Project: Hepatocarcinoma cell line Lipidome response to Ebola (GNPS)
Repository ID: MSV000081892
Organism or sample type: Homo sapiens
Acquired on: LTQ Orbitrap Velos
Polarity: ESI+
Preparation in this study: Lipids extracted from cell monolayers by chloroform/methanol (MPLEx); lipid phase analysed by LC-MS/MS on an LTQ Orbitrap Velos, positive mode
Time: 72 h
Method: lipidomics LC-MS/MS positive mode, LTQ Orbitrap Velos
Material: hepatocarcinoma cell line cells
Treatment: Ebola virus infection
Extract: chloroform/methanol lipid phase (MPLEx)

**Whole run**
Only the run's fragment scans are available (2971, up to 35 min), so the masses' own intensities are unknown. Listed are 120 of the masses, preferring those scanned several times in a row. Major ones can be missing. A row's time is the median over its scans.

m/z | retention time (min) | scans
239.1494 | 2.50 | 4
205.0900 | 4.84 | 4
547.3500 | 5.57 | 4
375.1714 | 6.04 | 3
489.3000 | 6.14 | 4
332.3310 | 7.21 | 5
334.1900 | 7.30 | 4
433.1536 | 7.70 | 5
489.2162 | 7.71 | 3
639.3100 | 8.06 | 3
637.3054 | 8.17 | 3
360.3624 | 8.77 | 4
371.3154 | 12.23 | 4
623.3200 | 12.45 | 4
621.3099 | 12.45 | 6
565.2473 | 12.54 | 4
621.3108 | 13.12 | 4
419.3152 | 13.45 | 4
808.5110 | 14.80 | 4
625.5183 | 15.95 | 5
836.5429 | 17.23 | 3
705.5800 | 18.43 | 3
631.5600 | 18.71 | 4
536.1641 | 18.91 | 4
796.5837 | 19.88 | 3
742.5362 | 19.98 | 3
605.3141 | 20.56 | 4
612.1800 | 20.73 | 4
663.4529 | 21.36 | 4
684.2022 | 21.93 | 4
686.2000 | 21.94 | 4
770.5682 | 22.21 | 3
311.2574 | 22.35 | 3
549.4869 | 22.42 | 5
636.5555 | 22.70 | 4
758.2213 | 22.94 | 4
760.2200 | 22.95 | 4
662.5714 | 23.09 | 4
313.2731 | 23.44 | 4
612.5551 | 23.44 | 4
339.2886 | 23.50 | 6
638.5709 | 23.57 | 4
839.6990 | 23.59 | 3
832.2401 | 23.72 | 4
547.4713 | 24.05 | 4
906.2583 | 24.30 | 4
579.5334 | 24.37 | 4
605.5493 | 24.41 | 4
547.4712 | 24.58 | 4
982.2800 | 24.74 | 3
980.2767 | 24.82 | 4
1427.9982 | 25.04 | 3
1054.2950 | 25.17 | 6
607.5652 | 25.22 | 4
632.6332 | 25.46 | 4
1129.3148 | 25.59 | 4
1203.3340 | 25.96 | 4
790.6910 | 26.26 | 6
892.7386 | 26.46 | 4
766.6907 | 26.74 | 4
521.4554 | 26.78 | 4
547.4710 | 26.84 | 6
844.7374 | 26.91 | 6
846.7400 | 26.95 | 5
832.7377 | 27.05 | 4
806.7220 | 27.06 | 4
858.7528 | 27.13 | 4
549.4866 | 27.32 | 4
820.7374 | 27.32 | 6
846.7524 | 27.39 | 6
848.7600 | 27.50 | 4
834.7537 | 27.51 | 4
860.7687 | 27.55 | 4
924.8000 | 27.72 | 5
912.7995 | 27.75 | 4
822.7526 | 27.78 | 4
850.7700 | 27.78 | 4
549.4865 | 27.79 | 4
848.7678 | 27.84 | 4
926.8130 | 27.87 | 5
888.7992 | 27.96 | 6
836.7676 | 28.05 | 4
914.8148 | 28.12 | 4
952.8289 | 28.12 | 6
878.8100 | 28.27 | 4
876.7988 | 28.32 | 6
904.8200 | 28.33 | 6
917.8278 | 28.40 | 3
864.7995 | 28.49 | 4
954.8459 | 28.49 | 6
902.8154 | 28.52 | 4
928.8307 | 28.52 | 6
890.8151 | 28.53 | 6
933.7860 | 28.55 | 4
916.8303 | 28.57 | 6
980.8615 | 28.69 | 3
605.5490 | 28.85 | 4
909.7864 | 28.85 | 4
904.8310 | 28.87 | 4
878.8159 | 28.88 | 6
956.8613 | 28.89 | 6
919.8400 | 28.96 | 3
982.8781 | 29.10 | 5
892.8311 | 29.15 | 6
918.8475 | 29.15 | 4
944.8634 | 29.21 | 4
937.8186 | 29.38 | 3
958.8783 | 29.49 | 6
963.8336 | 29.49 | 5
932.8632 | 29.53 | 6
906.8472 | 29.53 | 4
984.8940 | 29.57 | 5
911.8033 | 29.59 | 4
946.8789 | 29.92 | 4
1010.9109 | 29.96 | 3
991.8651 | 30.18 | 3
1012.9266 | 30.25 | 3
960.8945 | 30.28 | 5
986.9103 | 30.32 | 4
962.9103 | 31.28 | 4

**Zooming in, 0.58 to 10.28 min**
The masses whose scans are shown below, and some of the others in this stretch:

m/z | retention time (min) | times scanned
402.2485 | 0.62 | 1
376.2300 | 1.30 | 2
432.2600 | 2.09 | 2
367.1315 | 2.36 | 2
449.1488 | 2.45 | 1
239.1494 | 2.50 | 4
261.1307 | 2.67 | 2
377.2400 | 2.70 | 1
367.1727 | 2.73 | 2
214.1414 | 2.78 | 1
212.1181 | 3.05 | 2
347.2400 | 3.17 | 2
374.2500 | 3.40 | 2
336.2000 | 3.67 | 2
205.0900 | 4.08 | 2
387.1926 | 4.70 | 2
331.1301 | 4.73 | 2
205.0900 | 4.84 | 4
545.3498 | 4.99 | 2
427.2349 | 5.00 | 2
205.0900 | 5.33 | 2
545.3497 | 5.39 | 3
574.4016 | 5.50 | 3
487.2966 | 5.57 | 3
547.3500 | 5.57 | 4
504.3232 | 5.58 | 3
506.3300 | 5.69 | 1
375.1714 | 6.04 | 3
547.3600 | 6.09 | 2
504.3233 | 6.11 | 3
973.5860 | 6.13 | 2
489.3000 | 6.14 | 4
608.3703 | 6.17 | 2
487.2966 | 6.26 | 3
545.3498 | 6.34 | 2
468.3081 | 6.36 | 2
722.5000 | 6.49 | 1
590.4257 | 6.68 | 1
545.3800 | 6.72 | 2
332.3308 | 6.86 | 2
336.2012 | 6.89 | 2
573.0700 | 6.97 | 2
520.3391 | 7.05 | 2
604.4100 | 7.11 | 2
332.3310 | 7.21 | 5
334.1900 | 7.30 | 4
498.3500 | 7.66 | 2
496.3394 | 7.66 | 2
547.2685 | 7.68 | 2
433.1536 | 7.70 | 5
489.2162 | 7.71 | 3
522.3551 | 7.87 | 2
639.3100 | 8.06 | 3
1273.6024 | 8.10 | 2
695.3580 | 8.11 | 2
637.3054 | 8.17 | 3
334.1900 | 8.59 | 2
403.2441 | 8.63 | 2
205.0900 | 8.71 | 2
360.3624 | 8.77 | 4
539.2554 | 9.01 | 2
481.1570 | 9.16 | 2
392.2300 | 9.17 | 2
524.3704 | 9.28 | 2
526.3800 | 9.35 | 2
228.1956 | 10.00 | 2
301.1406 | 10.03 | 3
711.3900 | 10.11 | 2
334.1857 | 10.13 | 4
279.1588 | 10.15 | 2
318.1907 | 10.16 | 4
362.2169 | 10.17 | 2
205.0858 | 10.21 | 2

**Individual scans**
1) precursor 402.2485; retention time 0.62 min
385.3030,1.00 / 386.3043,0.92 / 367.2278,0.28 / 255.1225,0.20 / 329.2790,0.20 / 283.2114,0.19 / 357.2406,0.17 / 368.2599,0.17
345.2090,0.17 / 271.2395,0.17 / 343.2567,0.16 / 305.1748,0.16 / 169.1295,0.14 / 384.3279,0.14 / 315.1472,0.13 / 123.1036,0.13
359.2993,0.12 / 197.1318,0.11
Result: No formula scored well. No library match.

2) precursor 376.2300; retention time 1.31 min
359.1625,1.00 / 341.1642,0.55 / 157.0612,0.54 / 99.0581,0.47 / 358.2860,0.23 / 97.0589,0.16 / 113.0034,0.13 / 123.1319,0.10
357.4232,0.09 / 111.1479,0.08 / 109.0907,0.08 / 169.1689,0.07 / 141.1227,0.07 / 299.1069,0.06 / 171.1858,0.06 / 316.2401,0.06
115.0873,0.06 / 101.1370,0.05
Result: Fragments with one fitting formula: 171.1858 C10H23N2+, 157.0612 C6H9N2O3+, 115.0873 C5H11N2O+. No formula scored well. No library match.

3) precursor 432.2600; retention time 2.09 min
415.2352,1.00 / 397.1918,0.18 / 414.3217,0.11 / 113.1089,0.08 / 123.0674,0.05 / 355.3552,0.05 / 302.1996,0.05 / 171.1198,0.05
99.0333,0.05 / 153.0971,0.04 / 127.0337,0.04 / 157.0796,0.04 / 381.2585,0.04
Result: Ion formula probably C22H34N5O4+. (p = 0.52).
Peaks:
  m/z 123.0674 C5H7N4+
  m/z 415.2352 C22H31N4O4+ (NH3 lost)

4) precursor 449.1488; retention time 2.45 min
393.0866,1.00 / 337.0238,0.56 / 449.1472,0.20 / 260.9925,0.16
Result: Mass differences fit C4H8 to 393.0866. Candidate ion formulas, none certain: C20H25N4O6S+ 0.21. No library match.

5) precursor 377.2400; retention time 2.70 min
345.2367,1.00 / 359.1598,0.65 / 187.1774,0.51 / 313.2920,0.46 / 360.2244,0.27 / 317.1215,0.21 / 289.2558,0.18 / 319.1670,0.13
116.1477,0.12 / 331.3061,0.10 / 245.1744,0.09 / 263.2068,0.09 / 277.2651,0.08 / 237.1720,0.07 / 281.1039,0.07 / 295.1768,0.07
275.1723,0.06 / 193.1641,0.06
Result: Ion formula probably C16H33N4O6+. This scan alone may not settle the call. Much of the strong signal is not assigned to this ion.

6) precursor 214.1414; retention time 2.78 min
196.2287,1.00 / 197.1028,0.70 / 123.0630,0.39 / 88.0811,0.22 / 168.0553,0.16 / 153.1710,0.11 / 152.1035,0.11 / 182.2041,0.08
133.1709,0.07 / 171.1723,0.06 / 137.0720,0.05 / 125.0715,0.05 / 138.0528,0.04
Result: No formula scored well. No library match.

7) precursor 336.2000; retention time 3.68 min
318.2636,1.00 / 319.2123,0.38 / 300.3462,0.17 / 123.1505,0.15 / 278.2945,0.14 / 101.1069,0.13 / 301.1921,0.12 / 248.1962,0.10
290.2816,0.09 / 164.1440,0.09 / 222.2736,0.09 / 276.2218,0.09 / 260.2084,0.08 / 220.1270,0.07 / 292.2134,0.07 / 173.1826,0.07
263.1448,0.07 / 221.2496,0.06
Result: Fragments with one fitting formula: 164.1440 C11H18N+, 101.1069 C5H13N2+. No formula scored well. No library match.

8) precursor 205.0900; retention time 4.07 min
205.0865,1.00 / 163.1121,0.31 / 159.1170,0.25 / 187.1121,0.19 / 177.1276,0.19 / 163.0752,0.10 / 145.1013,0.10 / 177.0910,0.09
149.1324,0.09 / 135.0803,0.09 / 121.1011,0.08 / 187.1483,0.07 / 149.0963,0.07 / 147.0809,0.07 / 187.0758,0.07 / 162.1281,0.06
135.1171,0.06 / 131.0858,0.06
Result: No formula scored well. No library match.

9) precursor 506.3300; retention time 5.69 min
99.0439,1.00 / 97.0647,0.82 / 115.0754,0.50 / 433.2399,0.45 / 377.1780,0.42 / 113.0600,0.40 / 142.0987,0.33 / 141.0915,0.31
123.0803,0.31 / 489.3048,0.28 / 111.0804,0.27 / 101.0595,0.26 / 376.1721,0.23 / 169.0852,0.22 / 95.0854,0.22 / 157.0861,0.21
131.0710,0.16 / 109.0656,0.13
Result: Mass differences fit NH3 to 489.3048. Fragments with one fitting formula: 157.0861 C8H13O3+, 141.0915 C8H13O2+, 131.0710 C6H11O3+, 123.0803 C8H11O+, 115.0754 C6H11O2+, 113.0600 C6H9O2+, 111.0804 C7H11O+, 101.0595 C5H9O2+, 99.0439 C5H7O2+, 97.0647 C6H9O+, 95.0854 C7H11+. Candidate ion formulas, none certain: C29H48NO4S+ 0.43. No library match.

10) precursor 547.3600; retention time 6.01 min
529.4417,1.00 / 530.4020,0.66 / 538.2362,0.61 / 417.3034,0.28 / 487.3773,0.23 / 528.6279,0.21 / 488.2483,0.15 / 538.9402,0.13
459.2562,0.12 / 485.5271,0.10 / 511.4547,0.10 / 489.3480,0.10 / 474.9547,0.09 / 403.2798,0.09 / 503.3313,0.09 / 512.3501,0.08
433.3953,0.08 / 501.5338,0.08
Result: Ion formula probably C30H52NaO7+. This scan alone may not settle the call. Much of the strong signal is not assigned to this ion.

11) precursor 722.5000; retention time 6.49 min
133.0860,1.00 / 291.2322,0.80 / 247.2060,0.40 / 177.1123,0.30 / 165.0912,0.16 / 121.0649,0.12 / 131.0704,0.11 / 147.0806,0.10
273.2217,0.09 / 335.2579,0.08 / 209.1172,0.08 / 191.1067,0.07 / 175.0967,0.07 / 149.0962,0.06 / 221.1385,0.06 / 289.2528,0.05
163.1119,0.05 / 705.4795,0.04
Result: Tentatively CCCCCCCCCc1ccc(OCCOCCOCCOCCOCCOCCOCCOCCOCCOCCOCCO)cc1 or a related isomer (C37H68O12, [M+NH4]+). (p = 0.53). Likely class: Phenol ethers.
Structure candidates for C37H68O12 [M+NH4]+, most likely first:
  CCCCCCCCCc1ccc(OCCOCCOCCOCCOCCOCCOCCOCCOCCOCCOCCO)cc1: 0.39
  CCCCCCC(C)(C)c1ccc(OCCOCCOCCOCCOCCOCCOCCOCCOCCOCCOCCO)cc1: 0.05
  CCC(C)CCC(CC)c1ccc(OCCOCCOCCOCCOCCOCCOCCOCCOCCOCCOCCO)cc1: 0.05
  CCCCCC(C)(CC)c1ccc(OCCOCCOCCOCCOCCOCCOCCOCCOCCOCCOCCO)cc1: 0.04
  other: 0.47
Peaks:
  m/z 121.0649 C8H9O+
  m/z 131.0704 C6H11O3+
  m/z 133.0860 C6H13O3+
  m/z 147.0806 C10H11O+
  m/z 149.0962 C10H13O+
  m/z 163.1119 C11H15O+
  m/z 165.0912 C10H13O2+
  m/z 175.0967 C8H15O4+
  m/z 177.1123 C8H17O4+
  m/z 191.1067 C12H15O2+
  m/z 209.1172 C12H17O3+
  m/z 221.1385 C10H21O5+
  m/z 247.2060 C17H27O+
  m/z 273.2217 C19H29O+
  m/z 289.2528 C20H33O+
  m/z 291.2322 C19H31O2+
  m/z 335.2579 C21H35O3+
  m/z 705.4795 C37H69O12+ (NH3 lost)

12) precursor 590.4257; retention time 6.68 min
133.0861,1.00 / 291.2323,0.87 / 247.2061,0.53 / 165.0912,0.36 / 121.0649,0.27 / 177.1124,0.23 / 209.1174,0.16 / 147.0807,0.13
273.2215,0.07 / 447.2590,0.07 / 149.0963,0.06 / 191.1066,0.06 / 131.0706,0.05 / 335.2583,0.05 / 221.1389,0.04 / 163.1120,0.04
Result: Tentatively CCCCCCCCCc1ccc(OCCOCCOCCOCCOCCOCCOCCOCCO)cc1 or a related isomer (C31H56O9, [M+NH4]+). (p = 0.52).
Structure candidates for C31H56O9 [M+NH4]+, most likely first:
  CCCCCCCCCc1ccc(OCCOCCOCCOCCOCCOCCOCCOCCO)cc1: 0.32
  CCCCCCC(C)(C)c1ccc(OCCOCCOCCOCCOCCOCCOCCOCCO)cc1: 0.06
  CCC(C)CCC(CC)c1ccc(OCCOCCOCCOCCOCCOCCOCCOCCO)cc1: 0.04
  CCCCC(CCCC)c1ccc(OCCOCCOCCOCCOCCOCCOCCOCCO)cc1: 0.04
  CCCCCC(C)(CC)c1ccc(OCCOCCOCCOCCOCCOCCOCCOCCO)cc1: 0.03
  other: 0.51
Peaks:
  m/z 121.0649 C8H9O+
  m/z 131.0706 C6H11O3+
  m/z 147.0807 C10H11O+
  m/z 149.0963 C10H13O+
  m/z 163.1120 C11H15O+
  m/z 165.0912 C10H13O2+
  m/z 191.1066 C12H15O2+
  m/z 209.1174 C12H17O3+
  m/z 247.2061 C17H27O+
  m/z 273.2215 C19H29O+
  m/z 291.2323 C19H31O2+
  m/z 447.2590 C22H39O9+ (C9H21N lost)

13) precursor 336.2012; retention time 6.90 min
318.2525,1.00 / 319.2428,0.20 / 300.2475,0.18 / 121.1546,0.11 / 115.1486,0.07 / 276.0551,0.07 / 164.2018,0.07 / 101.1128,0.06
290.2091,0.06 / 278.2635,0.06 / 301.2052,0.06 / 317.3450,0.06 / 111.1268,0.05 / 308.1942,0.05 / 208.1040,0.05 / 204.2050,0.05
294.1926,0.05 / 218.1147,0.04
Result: Ion formula probably C15H30NO7+. Another ion of the same compound would help confirm this. Much of the strong signal is not assigned to this ion.

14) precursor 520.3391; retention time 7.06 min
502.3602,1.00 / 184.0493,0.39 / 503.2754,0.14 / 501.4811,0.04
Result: The ion is C26H51NO7P+. This scan alone may not settle the call. Much of the strong signal is not assigned to this ion.

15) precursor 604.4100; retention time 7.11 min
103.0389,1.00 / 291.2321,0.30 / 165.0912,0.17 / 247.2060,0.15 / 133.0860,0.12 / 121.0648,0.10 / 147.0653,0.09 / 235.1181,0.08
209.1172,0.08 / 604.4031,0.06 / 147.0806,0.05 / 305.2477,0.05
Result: Fragments with one fitting formula: 147.0653 C6H11O4+, 133.0860 C6H13O3+, 121.0648 C8H9O+, 103.0389 C4H7O3+. Candidate ion formulas, none certain: C37H54N3O4+ 0.24. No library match.

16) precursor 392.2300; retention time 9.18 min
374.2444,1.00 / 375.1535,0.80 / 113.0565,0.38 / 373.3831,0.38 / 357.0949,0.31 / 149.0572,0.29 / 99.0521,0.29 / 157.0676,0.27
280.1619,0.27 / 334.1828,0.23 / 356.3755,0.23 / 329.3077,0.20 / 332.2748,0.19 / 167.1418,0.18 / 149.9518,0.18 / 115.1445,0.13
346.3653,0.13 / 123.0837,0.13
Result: No formula scored well. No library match.

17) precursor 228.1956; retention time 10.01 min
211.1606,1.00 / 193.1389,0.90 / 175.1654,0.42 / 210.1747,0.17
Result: The ion is C13H26NO2+. This scan alone may not settle the call. Much of the strong signal is not assigned to this ion.

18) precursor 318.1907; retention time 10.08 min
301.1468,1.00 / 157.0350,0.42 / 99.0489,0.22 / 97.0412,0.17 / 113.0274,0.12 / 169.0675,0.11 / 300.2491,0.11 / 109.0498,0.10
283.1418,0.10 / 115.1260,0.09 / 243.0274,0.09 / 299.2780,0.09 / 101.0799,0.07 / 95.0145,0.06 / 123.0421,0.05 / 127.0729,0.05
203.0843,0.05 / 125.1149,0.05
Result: The ion is C15H28NO6+. This scan alone may not settle the call. Much of the strong signal is not assigned to this ion.

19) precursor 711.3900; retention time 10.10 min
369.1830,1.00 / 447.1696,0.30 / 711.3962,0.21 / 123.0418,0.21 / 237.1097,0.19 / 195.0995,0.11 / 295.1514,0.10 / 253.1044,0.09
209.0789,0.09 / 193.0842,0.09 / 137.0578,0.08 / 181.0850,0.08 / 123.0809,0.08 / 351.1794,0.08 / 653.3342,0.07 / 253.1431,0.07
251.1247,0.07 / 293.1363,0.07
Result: Fragments with one fitting formula: 123.0809 C8H11O+. No formula scored well. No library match.

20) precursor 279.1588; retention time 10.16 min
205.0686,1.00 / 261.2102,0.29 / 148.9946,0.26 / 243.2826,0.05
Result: The ion is C16H23O4+. This scan alone may not settle the call. Much of the strong signal is not assigned to this ion.

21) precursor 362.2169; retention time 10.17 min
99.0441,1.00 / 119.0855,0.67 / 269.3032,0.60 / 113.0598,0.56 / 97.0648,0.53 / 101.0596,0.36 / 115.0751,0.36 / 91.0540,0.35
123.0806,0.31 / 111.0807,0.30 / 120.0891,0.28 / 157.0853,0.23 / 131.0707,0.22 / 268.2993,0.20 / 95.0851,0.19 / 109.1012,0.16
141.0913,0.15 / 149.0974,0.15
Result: Ion C17H32NO7+, likely [M+NH4]+ of C17H28O7; structure open. (p = 0.75).
Peaks:
  m/z 91.0540 C7H7+
  m/z 95.0851 C7H11+
  m/z 97.0648 C6H9O+
  m/z 99.0441 C5H7O2+
  m/z 101.0596 C5H9O2+
  m/z 109.1012 C8H13+
  m/z 111.0807 C7H11O+
  m/z 113.0598 C6H9O2+
  m/z 115.0751 C6H11O2+
  m/z 119.0855 C9H11+
  m/z 123.0806 C8H11O+
  m/z 131.0707 C6H11O3+
  m/z 141.0913 C8H13O2+
  m/z 157.0853 C8H13O3+

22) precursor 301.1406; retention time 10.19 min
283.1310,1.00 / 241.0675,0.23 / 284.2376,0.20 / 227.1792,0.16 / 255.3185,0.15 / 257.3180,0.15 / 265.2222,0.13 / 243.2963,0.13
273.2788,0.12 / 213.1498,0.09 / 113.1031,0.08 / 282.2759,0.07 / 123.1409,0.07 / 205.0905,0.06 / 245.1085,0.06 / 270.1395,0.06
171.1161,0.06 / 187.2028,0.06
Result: Ion formula probably C16H22NaO4+.

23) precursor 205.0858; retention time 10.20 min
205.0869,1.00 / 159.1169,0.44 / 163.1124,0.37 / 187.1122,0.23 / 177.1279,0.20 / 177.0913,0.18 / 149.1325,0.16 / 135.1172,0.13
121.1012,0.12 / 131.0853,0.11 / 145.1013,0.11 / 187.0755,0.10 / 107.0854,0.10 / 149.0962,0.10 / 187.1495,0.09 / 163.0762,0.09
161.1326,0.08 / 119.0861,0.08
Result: Ion formula probably C12H13O3+. This scan alone may not settle the call.

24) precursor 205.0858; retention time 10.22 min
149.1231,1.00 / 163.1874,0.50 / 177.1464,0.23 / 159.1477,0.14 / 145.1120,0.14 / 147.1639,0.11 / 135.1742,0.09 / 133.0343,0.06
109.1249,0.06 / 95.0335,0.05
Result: Ion formula probably C12H13O3+. This scan alone may not settle the call. Much of the strong signal is not assigned to this ion.

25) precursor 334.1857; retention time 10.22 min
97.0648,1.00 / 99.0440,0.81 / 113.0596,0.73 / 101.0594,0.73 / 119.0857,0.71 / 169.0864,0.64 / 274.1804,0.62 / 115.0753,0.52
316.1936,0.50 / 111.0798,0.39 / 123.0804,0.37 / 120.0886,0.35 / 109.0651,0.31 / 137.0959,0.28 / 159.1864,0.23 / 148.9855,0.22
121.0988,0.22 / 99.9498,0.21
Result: Ion C15H28NO7+, likely [M+NH4]+ of C15H24O7; structure open. This scan alone may not settle the call. (p = 0.74).
Peaks:
  m/z 97.0648 C6H9O+
  m/z 99.0440 C5H7O2+
  m/z 101.0594 C5H9O2+
  m/z 109.0651 C7H9O+
  m/z 111.0798 C7H11O+
  m/z 113.0596 C6H9O2+
  m/z 115.0753 C6H11O2+
  m/z 119.0857 C9H11+
  m/z 123.0804 C8H11O+
  m/z 137.0959 C9H13O+ (C6H15NO6 lost)
  m/z 169.0864 C9H13O3+ (C6H15NO4 lost)

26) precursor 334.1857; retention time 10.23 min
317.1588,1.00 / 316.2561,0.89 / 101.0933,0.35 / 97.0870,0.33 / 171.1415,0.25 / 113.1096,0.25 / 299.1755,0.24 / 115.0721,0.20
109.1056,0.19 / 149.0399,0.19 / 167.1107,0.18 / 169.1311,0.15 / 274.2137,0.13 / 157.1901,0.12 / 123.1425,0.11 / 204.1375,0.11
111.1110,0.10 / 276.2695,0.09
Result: The ion is C15H28NO7+. This scan alone may not settle the call. Much of the strong signal is not assigned to this ion.

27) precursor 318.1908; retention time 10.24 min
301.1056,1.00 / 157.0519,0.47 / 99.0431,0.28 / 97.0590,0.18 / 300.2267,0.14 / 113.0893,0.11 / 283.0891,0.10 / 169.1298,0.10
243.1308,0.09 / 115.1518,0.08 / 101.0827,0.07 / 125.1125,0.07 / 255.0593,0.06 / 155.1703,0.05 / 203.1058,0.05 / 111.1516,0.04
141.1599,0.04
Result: The ion is C15H28NO6+. This scan alone may not settle the call. Much of the strong signal is not assigned to this ion.

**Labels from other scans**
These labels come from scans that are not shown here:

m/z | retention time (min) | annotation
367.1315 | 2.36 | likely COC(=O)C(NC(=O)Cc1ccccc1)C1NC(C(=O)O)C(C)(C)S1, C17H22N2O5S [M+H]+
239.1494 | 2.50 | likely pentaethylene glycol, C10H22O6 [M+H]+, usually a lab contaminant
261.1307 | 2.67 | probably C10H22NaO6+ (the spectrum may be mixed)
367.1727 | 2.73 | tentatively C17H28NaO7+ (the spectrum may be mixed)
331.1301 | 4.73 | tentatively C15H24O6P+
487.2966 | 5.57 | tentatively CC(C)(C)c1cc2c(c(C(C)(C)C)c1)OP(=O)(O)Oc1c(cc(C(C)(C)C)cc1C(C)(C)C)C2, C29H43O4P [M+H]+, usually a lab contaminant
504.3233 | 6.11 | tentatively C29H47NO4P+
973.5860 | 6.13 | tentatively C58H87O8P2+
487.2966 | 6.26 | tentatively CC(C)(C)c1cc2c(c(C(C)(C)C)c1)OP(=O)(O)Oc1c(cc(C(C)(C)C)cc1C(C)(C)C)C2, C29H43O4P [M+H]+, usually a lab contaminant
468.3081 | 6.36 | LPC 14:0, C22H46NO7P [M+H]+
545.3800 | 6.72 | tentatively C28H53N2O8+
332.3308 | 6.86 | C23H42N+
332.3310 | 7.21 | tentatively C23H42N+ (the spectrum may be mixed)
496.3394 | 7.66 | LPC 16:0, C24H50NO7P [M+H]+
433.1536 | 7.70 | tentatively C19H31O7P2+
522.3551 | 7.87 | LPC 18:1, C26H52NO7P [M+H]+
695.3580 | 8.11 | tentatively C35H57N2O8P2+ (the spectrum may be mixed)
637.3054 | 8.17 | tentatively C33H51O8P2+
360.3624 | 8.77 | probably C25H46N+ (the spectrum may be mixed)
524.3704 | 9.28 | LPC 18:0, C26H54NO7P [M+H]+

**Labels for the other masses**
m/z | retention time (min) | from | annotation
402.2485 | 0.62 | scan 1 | not assigned
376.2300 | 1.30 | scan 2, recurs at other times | not assigned (perhaps background, or a peak's tail)
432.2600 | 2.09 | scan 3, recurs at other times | tentatively C22H34N5O4+ (perhaps background, or a peak's tail)
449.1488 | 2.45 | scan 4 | not assigned
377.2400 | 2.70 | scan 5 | tentatively C16H33N4O6+ (the spectrum may be mixed)
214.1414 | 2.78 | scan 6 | not assigned
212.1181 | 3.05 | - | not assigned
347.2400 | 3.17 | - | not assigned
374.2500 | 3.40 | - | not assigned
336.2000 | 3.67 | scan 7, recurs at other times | not assigned (perhaps background, or a peak's tail)
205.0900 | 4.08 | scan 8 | not assigned
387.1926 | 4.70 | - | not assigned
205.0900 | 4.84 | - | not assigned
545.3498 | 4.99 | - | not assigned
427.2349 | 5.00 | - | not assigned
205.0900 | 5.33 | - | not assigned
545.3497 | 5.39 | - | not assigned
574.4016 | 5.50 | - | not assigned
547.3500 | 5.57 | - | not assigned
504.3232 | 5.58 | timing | probably [M+NH4]+ of the molecule that gives 487.2966 (C29H43O4P), usually a lab contaminant
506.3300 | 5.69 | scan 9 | not assigned
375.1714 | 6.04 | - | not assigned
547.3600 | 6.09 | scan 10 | tentatively C30H52NaO7+ (the spectrum may be mixed)
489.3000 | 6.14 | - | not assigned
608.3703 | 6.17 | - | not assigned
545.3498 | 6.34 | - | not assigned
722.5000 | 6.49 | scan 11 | tentatively CCCCCCCCCc1ccc(OCCOCCOCCOCCOCCOCCOCCOCCOCCOCCOCCO)cc1 or an isomer, C37H68O12 [M+NH4]+, usually a lab contaminant
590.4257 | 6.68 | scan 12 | tentatively CCCCCCCCCc1ccc(OCCOCCOCCOCCOCCOCCOCCOCCO)cc1 or an isomer, C31H56O9 [M+NH4]+, usually a lab contaminant
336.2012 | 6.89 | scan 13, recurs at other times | tentatively C15H30NO7+ (the spectrum may be mixed) (perhaps background, or a peak's tail)
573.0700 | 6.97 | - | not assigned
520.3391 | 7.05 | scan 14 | probably C26H51NO7P+ (the spectrum may be mixed)
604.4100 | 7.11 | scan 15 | not assigned
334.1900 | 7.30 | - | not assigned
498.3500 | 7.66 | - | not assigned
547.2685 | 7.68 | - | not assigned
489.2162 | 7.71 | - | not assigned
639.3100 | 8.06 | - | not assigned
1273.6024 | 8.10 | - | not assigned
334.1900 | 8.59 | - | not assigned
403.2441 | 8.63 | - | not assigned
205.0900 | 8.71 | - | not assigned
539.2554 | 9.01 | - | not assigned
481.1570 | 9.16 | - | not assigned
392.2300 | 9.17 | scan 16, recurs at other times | not assigned (perhaps background, or a peak's tail)
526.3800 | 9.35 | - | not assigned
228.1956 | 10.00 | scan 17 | probably C13H26NO2+ (the spectrum may be mixed)
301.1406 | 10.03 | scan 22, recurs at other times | tentatively C16H22NaO4+ (perhaps background, or a peak's tail)
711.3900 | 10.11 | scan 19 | not assigned
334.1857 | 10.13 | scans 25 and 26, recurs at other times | probably C15H24O7 [M+NH4]+ (perhaps background, or a peak's tail)
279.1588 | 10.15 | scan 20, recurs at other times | probably C16H23O4+ (the spectrum may be mixed) (perhaps background, or a peak's tail)
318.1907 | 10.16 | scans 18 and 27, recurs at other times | probably C15H28NO6+ (the spectrum may be mixed) (perhaps background, or a peak's tail)
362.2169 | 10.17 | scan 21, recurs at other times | probably C17H28O7 [M+NH4]+ (perhaps background, or a peak's tail)
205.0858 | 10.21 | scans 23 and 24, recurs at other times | tentatively C12H13O3+ (perhaps background, or a peak's tail)

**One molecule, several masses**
- At 5.57 min, 2 masses probably come from one molecule, tentatively CC(C)(C)c1cc2c(c(C(C)(C)C)c1)OP(=O)(O)Oc1c(cc(C(C)(C)C)cc1C(C)(C)C)C2 (C29H43O4P), usually a lab contaminant: 487.2966 [M+H]+ and 504.3232 [M+NH4]+.